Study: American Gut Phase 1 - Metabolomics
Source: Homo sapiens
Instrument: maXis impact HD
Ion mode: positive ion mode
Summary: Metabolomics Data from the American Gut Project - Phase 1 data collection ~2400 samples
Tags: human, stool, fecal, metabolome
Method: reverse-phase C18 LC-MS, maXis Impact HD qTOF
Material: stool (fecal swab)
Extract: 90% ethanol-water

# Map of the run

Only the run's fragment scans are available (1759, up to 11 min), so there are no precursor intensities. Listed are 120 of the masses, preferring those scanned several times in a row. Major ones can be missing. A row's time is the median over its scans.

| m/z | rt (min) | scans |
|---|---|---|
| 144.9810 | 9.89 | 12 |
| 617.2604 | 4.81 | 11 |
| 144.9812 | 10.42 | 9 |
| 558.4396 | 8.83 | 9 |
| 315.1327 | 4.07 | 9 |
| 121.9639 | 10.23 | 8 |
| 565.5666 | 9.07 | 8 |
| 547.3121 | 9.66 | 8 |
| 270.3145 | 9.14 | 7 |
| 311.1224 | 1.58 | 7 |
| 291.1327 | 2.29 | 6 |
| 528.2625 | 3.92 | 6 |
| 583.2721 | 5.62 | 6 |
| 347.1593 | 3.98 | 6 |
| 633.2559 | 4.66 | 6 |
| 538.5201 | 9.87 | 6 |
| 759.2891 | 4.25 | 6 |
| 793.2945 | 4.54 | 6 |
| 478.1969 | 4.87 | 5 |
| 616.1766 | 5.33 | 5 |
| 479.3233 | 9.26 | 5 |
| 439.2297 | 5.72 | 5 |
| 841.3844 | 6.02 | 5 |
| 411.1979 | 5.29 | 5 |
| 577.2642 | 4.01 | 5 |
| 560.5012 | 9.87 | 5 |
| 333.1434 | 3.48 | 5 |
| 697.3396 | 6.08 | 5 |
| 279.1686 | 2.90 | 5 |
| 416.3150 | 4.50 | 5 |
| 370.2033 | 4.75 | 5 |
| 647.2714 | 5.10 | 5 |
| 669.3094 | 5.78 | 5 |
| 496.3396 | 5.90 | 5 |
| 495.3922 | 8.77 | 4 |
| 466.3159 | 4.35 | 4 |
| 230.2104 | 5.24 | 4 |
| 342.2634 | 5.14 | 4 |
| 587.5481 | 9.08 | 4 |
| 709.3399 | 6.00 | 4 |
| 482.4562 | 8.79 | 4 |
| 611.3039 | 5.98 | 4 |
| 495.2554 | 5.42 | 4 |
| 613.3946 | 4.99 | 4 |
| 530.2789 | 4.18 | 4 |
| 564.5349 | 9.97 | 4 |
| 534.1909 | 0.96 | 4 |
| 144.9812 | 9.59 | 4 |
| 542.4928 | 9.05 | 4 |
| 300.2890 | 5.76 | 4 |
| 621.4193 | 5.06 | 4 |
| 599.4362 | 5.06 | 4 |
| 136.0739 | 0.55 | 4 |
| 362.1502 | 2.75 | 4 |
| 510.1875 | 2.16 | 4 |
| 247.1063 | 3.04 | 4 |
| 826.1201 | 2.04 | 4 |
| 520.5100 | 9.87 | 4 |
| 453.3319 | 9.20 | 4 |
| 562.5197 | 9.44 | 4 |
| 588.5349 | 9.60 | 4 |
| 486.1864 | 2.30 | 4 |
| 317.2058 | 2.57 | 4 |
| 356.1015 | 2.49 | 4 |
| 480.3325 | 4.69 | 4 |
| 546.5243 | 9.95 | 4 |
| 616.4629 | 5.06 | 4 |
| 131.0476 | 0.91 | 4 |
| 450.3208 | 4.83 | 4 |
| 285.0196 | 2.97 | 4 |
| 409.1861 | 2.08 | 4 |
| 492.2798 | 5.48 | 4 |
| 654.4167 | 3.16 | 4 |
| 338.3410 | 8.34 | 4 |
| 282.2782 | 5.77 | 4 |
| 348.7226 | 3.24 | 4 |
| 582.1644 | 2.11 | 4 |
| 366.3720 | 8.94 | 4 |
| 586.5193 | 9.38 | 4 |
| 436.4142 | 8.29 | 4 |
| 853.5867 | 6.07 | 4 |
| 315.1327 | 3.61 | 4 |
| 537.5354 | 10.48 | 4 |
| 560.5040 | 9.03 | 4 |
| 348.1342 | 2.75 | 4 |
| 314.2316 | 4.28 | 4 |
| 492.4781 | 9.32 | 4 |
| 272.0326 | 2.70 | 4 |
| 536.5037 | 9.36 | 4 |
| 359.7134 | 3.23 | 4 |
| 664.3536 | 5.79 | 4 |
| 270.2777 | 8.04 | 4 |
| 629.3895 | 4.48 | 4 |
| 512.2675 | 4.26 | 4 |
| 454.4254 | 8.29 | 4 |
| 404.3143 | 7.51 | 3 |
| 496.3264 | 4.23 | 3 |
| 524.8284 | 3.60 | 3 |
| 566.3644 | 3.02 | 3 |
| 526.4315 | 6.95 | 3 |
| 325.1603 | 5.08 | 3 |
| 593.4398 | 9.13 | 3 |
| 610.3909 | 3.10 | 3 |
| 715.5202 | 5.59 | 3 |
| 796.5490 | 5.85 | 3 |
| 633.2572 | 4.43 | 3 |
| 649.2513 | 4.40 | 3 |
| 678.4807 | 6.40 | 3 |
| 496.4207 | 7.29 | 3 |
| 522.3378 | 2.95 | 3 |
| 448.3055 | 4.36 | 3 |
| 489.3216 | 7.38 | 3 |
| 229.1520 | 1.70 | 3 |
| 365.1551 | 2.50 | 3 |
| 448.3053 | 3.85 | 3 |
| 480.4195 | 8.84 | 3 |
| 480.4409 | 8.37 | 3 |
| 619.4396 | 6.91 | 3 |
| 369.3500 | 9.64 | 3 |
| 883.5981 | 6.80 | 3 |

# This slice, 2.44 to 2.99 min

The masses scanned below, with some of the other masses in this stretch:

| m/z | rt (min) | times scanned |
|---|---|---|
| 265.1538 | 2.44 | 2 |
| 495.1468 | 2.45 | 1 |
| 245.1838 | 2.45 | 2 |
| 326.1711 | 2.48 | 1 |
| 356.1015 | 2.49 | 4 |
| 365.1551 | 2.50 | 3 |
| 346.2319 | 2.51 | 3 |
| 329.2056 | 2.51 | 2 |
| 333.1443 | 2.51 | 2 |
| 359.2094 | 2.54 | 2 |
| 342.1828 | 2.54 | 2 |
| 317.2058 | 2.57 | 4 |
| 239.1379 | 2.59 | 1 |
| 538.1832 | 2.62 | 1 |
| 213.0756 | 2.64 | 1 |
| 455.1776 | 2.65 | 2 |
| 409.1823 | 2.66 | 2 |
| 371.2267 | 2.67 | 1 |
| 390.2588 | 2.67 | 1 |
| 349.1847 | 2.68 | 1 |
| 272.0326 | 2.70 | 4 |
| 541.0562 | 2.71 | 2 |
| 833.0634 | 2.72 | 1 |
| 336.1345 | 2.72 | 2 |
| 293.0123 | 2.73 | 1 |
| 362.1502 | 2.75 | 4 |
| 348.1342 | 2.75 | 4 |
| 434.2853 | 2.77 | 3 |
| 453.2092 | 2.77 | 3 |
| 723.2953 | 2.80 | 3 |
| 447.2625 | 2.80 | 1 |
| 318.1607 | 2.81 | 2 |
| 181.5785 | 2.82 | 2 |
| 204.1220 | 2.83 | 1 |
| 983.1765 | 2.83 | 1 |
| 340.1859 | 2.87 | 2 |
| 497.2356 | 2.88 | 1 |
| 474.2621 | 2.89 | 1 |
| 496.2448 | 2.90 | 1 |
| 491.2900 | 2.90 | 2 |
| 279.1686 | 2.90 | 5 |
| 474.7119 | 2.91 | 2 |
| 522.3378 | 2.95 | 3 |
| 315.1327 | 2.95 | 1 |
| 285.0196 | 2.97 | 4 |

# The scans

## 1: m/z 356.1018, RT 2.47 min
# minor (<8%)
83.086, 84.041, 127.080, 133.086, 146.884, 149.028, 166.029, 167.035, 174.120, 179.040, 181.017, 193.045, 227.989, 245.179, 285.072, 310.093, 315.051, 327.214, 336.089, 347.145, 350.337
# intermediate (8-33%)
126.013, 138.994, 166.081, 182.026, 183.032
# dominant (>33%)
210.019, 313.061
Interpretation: Tentatively CC1NC(=O)C1NC(=O)C(=NOC(C)(C)C(=O)O)c1csc(N)n1 (C13H17N5O5S, [M+H]+). Class: Lactams. A better scan would help confirm this.
Structure candidates for C13H17N5O5S [M+H]+, most likely first:
CC1NC(=O)C1NC(=O)C(=NOC(C)(C)C(=O)O)c1csc(N)n1 (0.62)
other (0.38)
Peak assignments:
83.086: C6H11+
133.086: C6H13O3+
166.081: C4H12N3O4+
182.026: C8H8NO2S+
310.093: C12H16N5O3S+ (CH2O2 lost)

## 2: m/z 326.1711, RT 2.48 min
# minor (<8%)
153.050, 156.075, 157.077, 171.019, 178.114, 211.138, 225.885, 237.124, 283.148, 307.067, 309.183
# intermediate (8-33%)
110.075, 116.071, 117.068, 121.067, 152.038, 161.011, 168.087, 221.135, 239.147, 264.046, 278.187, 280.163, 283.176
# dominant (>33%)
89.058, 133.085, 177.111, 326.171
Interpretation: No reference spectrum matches. Ranked ion formulas (unconfirmed): C15H24N3O5+, score 0.53. The first would be C15H23N3O5 as [M+H]+. If C15H24N3O5+: fragments: 280.163 C14H22N3O3+, 237.124 C12H17N2O3+, 177.111 C8H17O4+, 168.087 C5H14NO5+, 156.075 C6H10N3O2+, 153.050 C3H9N2O5+, 133.085 C6H13O3+, 116.071 C5H10NO2+.

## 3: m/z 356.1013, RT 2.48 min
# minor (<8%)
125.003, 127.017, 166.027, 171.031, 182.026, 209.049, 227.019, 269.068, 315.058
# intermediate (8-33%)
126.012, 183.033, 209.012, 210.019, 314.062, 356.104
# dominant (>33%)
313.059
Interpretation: Tentatively CC1NC(=O)C1NC(=O)C(=NOC(C)(C)C(=O)O)c1csc(N)n1 (C13H17N5O5S, [M+H]+). Class: Lactams.
Structure candidates for C13H17N5O5S [M+H]+, most likely first:
CC1NC(=O)C1NC(=O)C(=NOC(C)(C)C(=O)O)c1csc(N)n1 (0.65)
other (0.35)
Peak assignments:
126.012: C4H4N3S+
182.026: C8H8NO2S+
209.012: C7H5N4O2S+
209.049: C8H9N4OS+
313.059: C11H13N4O5S+ (C2H5N lost)
356.104: C13H18N5O5S+ (precursor)

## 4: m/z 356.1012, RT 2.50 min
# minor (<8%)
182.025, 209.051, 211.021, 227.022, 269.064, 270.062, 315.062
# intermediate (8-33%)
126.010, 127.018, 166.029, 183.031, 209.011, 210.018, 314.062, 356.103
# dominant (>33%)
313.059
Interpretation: Tentatively CC1NC(=O)C1NC(=O)C(=NOC(C)(C)C(=O)O)c1csc(N)n1 (C13H17N5O5S, [M+H]+). Class: Lactams.
Structure candidates for C13H17N5O5S [M+H]+, most likely first:
CC1NC(=O)C1NC(=O)C(=NOC(C)(C)C(=O)O)c1csc(N)n1 (0.65)
other (0.35)
Peak assignments:
209.011: C7H5N4O2S+
227.022: C7H7N4O3S+
313.059: C11H13N4O5S+ (C2H5N lost)
356.103: C13H18N5O5S+ (precursor)

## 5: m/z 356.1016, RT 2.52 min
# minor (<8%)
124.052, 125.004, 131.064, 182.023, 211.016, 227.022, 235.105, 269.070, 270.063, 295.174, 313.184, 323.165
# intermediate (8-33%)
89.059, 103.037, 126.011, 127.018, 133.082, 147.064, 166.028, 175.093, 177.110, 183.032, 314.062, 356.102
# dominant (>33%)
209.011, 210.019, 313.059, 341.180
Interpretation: C13H18N5O5S+; most likely C13H17N5O5S as [M+H]+. No structure assigned.
Structure candidates for C13H17N5O5S [M+H]+, most likely first:
CC1NC(=O)C1NC(=O)C(=NOC(C)(C)C(=O)O)c1csc(N)n1 (0.38)
other (0.62)
Peak assignments:
89.059: C4H9O2+
126.011: C4H4N3S+
131.064: C5H11N2S+
209.011: C7H5N4O2S+
211.016: C8H7N2O3S+
227.022: C7H7N4O3S+
235.105: C12H15N2O3+
269.070: C10H13N4O3S+ (C3H5NO2 lost)
313.059: C11H13N4O5S+ (C2H5N lost)
356.102: C13H18N5O5S+ (precursor)

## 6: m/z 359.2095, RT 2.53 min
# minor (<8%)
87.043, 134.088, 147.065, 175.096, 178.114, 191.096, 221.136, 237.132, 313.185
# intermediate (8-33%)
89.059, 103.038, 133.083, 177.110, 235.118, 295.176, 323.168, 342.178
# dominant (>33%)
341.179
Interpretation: Reads as magnesium adduct ion (MgC17H35O4S+).

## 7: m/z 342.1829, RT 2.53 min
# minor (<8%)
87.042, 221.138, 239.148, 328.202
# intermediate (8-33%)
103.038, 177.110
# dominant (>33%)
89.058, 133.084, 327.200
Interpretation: Reads as magnesium adduct ion (MgC18H28N3S+).

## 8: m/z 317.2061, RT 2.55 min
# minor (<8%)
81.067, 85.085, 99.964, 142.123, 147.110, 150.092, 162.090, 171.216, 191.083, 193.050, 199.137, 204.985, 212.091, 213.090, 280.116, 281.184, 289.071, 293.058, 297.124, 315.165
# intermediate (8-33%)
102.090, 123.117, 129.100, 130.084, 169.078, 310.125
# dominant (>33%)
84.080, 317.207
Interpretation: Tentative composition C15H29N2O5+.
Structure candidates for C15H28N2O5 [M+H]+, most likely first:
9-[[(1S)-5-amino-1-carboxypentyl]amino]-9-oxononanoic acid, NCCCCC(NC(=O)CCCCCCCC(=O)O)C(=O)O (in silico) (0.11)
9-[[(5S)-5-amino-5-carboxypentyl]amino]-9-oxononanoic acid, NC(CCCCNC(=O)CCCCCCCC(=O)O)C(=O)O (0.07)
other (0.82)
Peak assignments:
84.080: C5H10N+
102.090: C5H12NO+
123.117: C9H15+
129.100: C6H13N2O+
130.084: C6H12NO2+
142.123: C8H16NO+
147.110: C6H15N2O2+
162.090: C10H12NO+
281.184: C15H25N2O3+ (2 H2O lost)
317.207: C15H29N2O5+ (precursor)

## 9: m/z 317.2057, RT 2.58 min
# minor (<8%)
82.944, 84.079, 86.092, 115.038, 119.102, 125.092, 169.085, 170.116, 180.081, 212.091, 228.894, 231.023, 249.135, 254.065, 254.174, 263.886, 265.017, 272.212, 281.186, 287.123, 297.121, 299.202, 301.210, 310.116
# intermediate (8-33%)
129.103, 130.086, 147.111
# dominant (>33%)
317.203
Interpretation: Tentative composition C15H29N2O5+. A better scan would help confirm this.

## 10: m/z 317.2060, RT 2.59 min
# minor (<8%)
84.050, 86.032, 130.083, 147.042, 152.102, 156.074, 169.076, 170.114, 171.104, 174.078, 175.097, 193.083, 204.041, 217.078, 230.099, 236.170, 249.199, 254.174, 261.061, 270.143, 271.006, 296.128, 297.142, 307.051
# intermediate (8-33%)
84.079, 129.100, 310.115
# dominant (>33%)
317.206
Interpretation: Tentative composition C15H29N2O5+. A better scan would help confirm this.

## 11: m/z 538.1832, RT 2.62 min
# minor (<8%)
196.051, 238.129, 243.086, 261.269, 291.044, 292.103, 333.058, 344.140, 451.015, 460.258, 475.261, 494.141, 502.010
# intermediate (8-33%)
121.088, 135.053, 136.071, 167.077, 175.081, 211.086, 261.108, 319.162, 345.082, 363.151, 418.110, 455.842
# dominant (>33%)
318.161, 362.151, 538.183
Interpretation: Tentative composition C24H29FN3O10+.
Peak assignments:
135.053: C7H7N2O+
136.071: C3H10N3O3+
238.129: C9H20NO6+
362.151: C18H21FN3O4+
494.141: C23H25FNO10+ (CH4N2 lost)
538.183: C24H29FN3O10+ (precursor)

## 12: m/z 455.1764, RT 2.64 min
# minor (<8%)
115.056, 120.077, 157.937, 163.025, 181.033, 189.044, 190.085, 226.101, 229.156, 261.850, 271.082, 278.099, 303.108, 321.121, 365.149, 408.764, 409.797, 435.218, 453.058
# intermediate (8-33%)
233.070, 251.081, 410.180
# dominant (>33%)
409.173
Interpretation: Reads as metal adduct ion.

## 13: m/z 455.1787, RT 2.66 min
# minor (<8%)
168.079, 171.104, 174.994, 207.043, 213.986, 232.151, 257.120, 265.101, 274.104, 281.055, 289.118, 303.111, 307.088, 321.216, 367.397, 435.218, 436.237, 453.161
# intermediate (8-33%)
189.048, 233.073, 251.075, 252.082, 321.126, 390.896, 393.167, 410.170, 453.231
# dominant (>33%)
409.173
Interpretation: Tentative composition C24H27N2O7+. A better scan would help confirm this.
Peak assignments:
168.079: C12H10N+
189.048: C6H9N2O5+
274.104: C15H16NO4+
281.055: C15H9N2O4+
303.111: C19H15N2O2+
307.088: C14H15N2O6+
409.173: C23H25N2O5+ (CH2O2 lost)

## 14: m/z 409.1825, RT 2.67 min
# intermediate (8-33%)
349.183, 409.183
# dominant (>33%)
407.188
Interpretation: Ion formula C16H34KO9+; adduct and structure open. Another ion of the same compound would help confirm this. Much of the strong signal is not assigned to this ion.

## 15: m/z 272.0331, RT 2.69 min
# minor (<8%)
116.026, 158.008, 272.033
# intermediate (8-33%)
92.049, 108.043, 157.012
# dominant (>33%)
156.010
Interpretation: Likely sulfamethizole, Cc1nnc(NS(=O)(=O)c2ccc(N)cc2)s1 (C9H10N4O2S2, [M+H]+). What was isolated is the M+1 isotope of that ion.

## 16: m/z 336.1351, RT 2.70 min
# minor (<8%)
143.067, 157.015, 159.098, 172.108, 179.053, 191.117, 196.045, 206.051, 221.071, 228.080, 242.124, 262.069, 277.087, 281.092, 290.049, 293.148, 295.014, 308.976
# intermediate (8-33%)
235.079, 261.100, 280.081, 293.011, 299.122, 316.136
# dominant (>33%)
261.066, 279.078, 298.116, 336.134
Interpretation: Likely CNCCNc1c(F)cc2c(=O)c(C(=O)O)cn3c2c1OCC3C (C16H18FN3O4, [M+H]+).
Structure candidates for C16H18FN3O4 [M+H]+, most likely first:
CNCCNc1c(F)cc2c(=O)c(C(=O)O)cn3c2c1OCC3C (0.71)
other (0.29)
Peak assignments:
172.108: C7H14N3O2+
228.080: C14H11FNO+
261.066: C13H10FN2O3+ (C3H9NO lost)
261.100: C14H14FN2O2+ (C2H5NO2 lost)
277.087: C15H14FO4+ (CH5N3 lost)
279.078: C13H12FN2O4+ (C3H7N lost)
281.092: C13H14FN2O4+ (C3H5N lost)
336.134: C16H19FN3O4+ (precursor)

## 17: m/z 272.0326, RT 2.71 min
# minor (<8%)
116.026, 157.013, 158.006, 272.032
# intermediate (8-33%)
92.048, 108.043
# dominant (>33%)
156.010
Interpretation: Tentatively sulfamethizole, Cc1nnc(NS(=O)(=O)c2ccc(N)cc2)s1 (C9H10N4O2S2, [M+H]+). What was isolated is the M+1 isotope of that ion.

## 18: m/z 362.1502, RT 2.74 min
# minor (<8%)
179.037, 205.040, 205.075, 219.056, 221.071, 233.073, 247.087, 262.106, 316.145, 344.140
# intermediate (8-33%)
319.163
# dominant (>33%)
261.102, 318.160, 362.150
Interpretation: Neutral formula C18H20FN3O4 ([M+H]+); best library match Levofloxacin, SMILES CC1COc2c(N3CCN(C)CC3)c(F)cc3c(=O)c(C(=O)O)cn1c23.
Peak assignments:
205.040: C10H6FN2O2+
205.075: C11H10FN2O+
219.056: C11H8FN2O2+
221.071: C11H10FN2O2+
316.145: C17H19FN3O2+ (CH2O2 lost)
318.160: C17H21FN3O2+ (CO2 lost)
344.140: C18H19FN3O3+ (H2O lost)
362.150: C18H21FN3O4+ (precursor)

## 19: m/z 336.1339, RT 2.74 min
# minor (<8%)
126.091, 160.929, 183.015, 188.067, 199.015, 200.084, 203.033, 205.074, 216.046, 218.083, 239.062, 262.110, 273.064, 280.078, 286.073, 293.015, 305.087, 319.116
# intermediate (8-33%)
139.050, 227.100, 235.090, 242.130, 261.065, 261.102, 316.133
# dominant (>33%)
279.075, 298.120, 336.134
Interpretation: C16H19FN3O4+; most likely C16H18FN3O4 as [M+H]+. No structure assigned.
Structure candidates for C16H18FN3O4 [M+H]+, most likely first:
CNCCNc1c(F)cc2c(=O)c(C(=O)O)cn3c2c1OCC3C (0.48)
other (0.52)
Peak assignments:
126.091: C7H12NO+
188.067: C6H10N3O4+
199.015: C7H4FN2O4+
200.084: C13H11FN+
203.033: C11H7O4+
216.046: C12H7FNO2+
227.100: C10H15N2O4+
239.062: C14H8FN2O+
261.065: C13H10FN2O3+ (C3H9NO lost)
261.102: C14H14FN2O2+ (C2H5NO2 lost)
273.064: C14H10FN2O3+
279.075: C13H12FN2O4+ (C3H7N lost)
298.120: C13H17FN3O4+ (C3H2 lost)
336.134: C16H19FN3O4+ (precursor)

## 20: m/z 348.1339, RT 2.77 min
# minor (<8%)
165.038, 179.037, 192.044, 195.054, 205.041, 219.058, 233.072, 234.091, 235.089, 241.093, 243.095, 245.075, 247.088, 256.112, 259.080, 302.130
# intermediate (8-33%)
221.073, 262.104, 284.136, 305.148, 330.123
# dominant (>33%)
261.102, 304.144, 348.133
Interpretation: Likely Ofloxacin impurity e, CC1COc2c(N3CCNCC3)c(F)cc3c(=O)c(C(=O)O)cn1c23 (C17H18FN3O4, [M+H]+). Class: Quinolines and derivatives.
Structure candidates for C17H18FN3O4 [M+H]+, most likely first:
Ofloxacin impurity e, CC1COc2c(N3CCNCC3)c(F)cc3c(=O)c(C(=O)O)cn1c23 (0.75)
other (0.25)
Peak assignments:
192.044: C10H7FNO2+
205.041: C10H6FN2O2+
219.058: C16H8F+
304.144: C16H19FN3O2+ (CO2 lost)
330.123: C17H17FN3O3+ (H2O lost)
348.133: C17H19FN3O4+ (precursor)

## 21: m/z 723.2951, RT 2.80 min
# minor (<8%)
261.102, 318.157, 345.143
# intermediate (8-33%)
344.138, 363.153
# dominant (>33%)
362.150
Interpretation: Comes out with scan 18, and the two masses fit one molecule, C18H20FN3O4, as [M+H]+ there and [2M+H]+ here. The ion is then C36H41F2N6O8+.

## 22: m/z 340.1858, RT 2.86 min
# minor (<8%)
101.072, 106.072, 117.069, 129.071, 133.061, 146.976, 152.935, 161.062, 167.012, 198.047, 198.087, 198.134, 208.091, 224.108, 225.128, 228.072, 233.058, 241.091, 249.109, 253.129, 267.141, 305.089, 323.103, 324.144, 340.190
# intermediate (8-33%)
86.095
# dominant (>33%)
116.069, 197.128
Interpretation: C16H26N3O5+; most likely C16H25N3O5 as [M+H]+. No structure assigned.
Structure candidates for C16H25N3O5 [M+H]+, most likely first:
CCC(C)C(NC(=O)C1CCC(=O)N1)C(=O)N1CCCC1C(=O)O (0.14)
CC(C)CC(NC(=O)C1CCC(=O)N1)C(=O)N1CCCC1C(=O)O (0.13)
other (0.73)
Peak assignments:
86.095: C5H12N+
116.069: C5H10NO2+
117.069: C9H9+
133.061: C4H9N2O3+
197.128: C10H17N2O2+
198.087: C8H12N3O3+

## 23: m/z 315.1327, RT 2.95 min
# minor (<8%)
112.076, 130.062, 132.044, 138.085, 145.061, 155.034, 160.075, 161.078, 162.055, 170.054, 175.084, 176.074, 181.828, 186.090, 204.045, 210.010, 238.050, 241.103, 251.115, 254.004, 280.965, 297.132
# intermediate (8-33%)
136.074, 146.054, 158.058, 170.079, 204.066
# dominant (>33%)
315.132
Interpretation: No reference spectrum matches. No formula scored well. Mass differences fit CH2O2 + H2O to 251.115, C5H7NO3 to 186.090.

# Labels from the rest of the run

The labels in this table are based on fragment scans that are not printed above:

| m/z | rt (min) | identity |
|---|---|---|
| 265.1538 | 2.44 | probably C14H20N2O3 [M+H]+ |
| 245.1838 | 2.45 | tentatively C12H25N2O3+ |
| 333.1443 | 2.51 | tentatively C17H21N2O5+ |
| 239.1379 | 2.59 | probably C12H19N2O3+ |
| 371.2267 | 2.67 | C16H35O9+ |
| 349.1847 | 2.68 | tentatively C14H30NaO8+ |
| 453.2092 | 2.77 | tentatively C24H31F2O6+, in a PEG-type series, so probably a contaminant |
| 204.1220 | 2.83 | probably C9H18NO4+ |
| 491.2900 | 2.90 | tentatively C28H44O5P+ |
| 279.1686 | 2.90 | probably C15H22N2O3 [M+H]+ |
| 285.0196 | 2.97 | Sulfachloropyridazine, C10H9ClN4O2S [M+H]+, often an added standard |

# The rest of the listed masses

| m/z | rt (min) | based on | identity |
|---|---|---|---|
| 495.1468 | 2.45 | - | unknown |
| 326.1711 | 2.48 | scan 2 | unknown |
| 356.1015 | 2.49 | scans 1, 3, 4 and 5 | tentatively CC1NC(=O)C1NC(=O)C(=NOC(C)(C)C(=O)O)c1csc(N)n1, C13H17N5O5S [M+H]+ |
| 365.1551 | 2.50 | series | probably a PEG-type polymer or detergent, in a series with steps of C2H4O |
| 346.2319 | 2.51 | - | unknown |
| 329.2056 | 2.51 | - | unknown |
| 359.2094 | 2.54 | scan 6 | probably a magnesium adduct ion |
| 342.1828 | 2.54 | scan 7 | probably a magnesium adduct ion |
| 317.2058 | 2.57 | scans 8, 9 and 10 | tentatively C15H29N2O5+ |
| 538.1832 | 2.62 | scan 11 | tentatively C24H29FN3O10+ |
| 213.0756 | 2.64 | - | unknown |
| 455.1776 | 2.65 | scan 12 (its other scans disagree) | probably a metal adduct ion |
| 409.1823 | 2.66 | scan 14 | probably C16H34KO9+ (the spectrum may be mixed), in a PEG-type series, so probably a contaminant |
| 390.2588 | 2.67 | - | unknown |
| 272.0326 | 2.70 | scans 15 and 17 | perhaps an isotope peak of C9H11N4O2S2+ |
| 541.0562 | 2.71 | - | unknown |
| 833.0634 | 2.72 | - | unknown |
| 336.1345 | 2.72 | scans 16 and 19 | likely CNCCNc1c(F)cc2c(=O)c(C(=O)O)cn3c2c1OCC3C, C16H18FN3O4 [M+H]+ |
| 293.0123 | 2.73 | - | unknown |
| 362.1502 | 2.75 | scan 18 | putatively Levofloxacin, C18H20FN3O4 [M+H]+ |
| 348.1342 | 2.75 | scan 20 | likely Ofloxacin impurity e, C17H18FN3O4 [M+H]+ |
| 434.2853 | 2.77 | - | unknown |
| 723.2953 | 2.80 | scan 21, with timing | probably [2M+H]+ of the molecule that gives 362.1502 (putatively Levofloxacin) |
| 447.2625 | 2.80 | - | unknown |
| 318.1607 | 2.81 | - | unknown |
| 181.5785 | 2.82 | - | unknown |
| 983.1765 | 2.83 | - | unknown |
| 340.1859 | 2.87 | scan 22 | probably C16H25N3O5 [M+H]+ |
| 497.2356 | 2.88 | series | probably a PEG-type polymer or detergent, in a series with steps of C2H4O |
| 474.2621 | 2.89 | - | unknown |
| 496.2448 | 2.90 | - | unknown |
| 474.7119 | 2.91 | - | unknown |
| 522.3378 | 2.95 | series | probably a PEG-type polymer or detergent, in a series with steps of C2H4O |
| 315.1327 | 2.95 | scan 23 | unknown |

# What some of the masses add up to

- At 2.75 min, 2 masses probably come from one molecule, putatively Levofloxacin (C18H20FN3O4): 362.1502 [M+H]+ and 723.2953 [2M+H]+.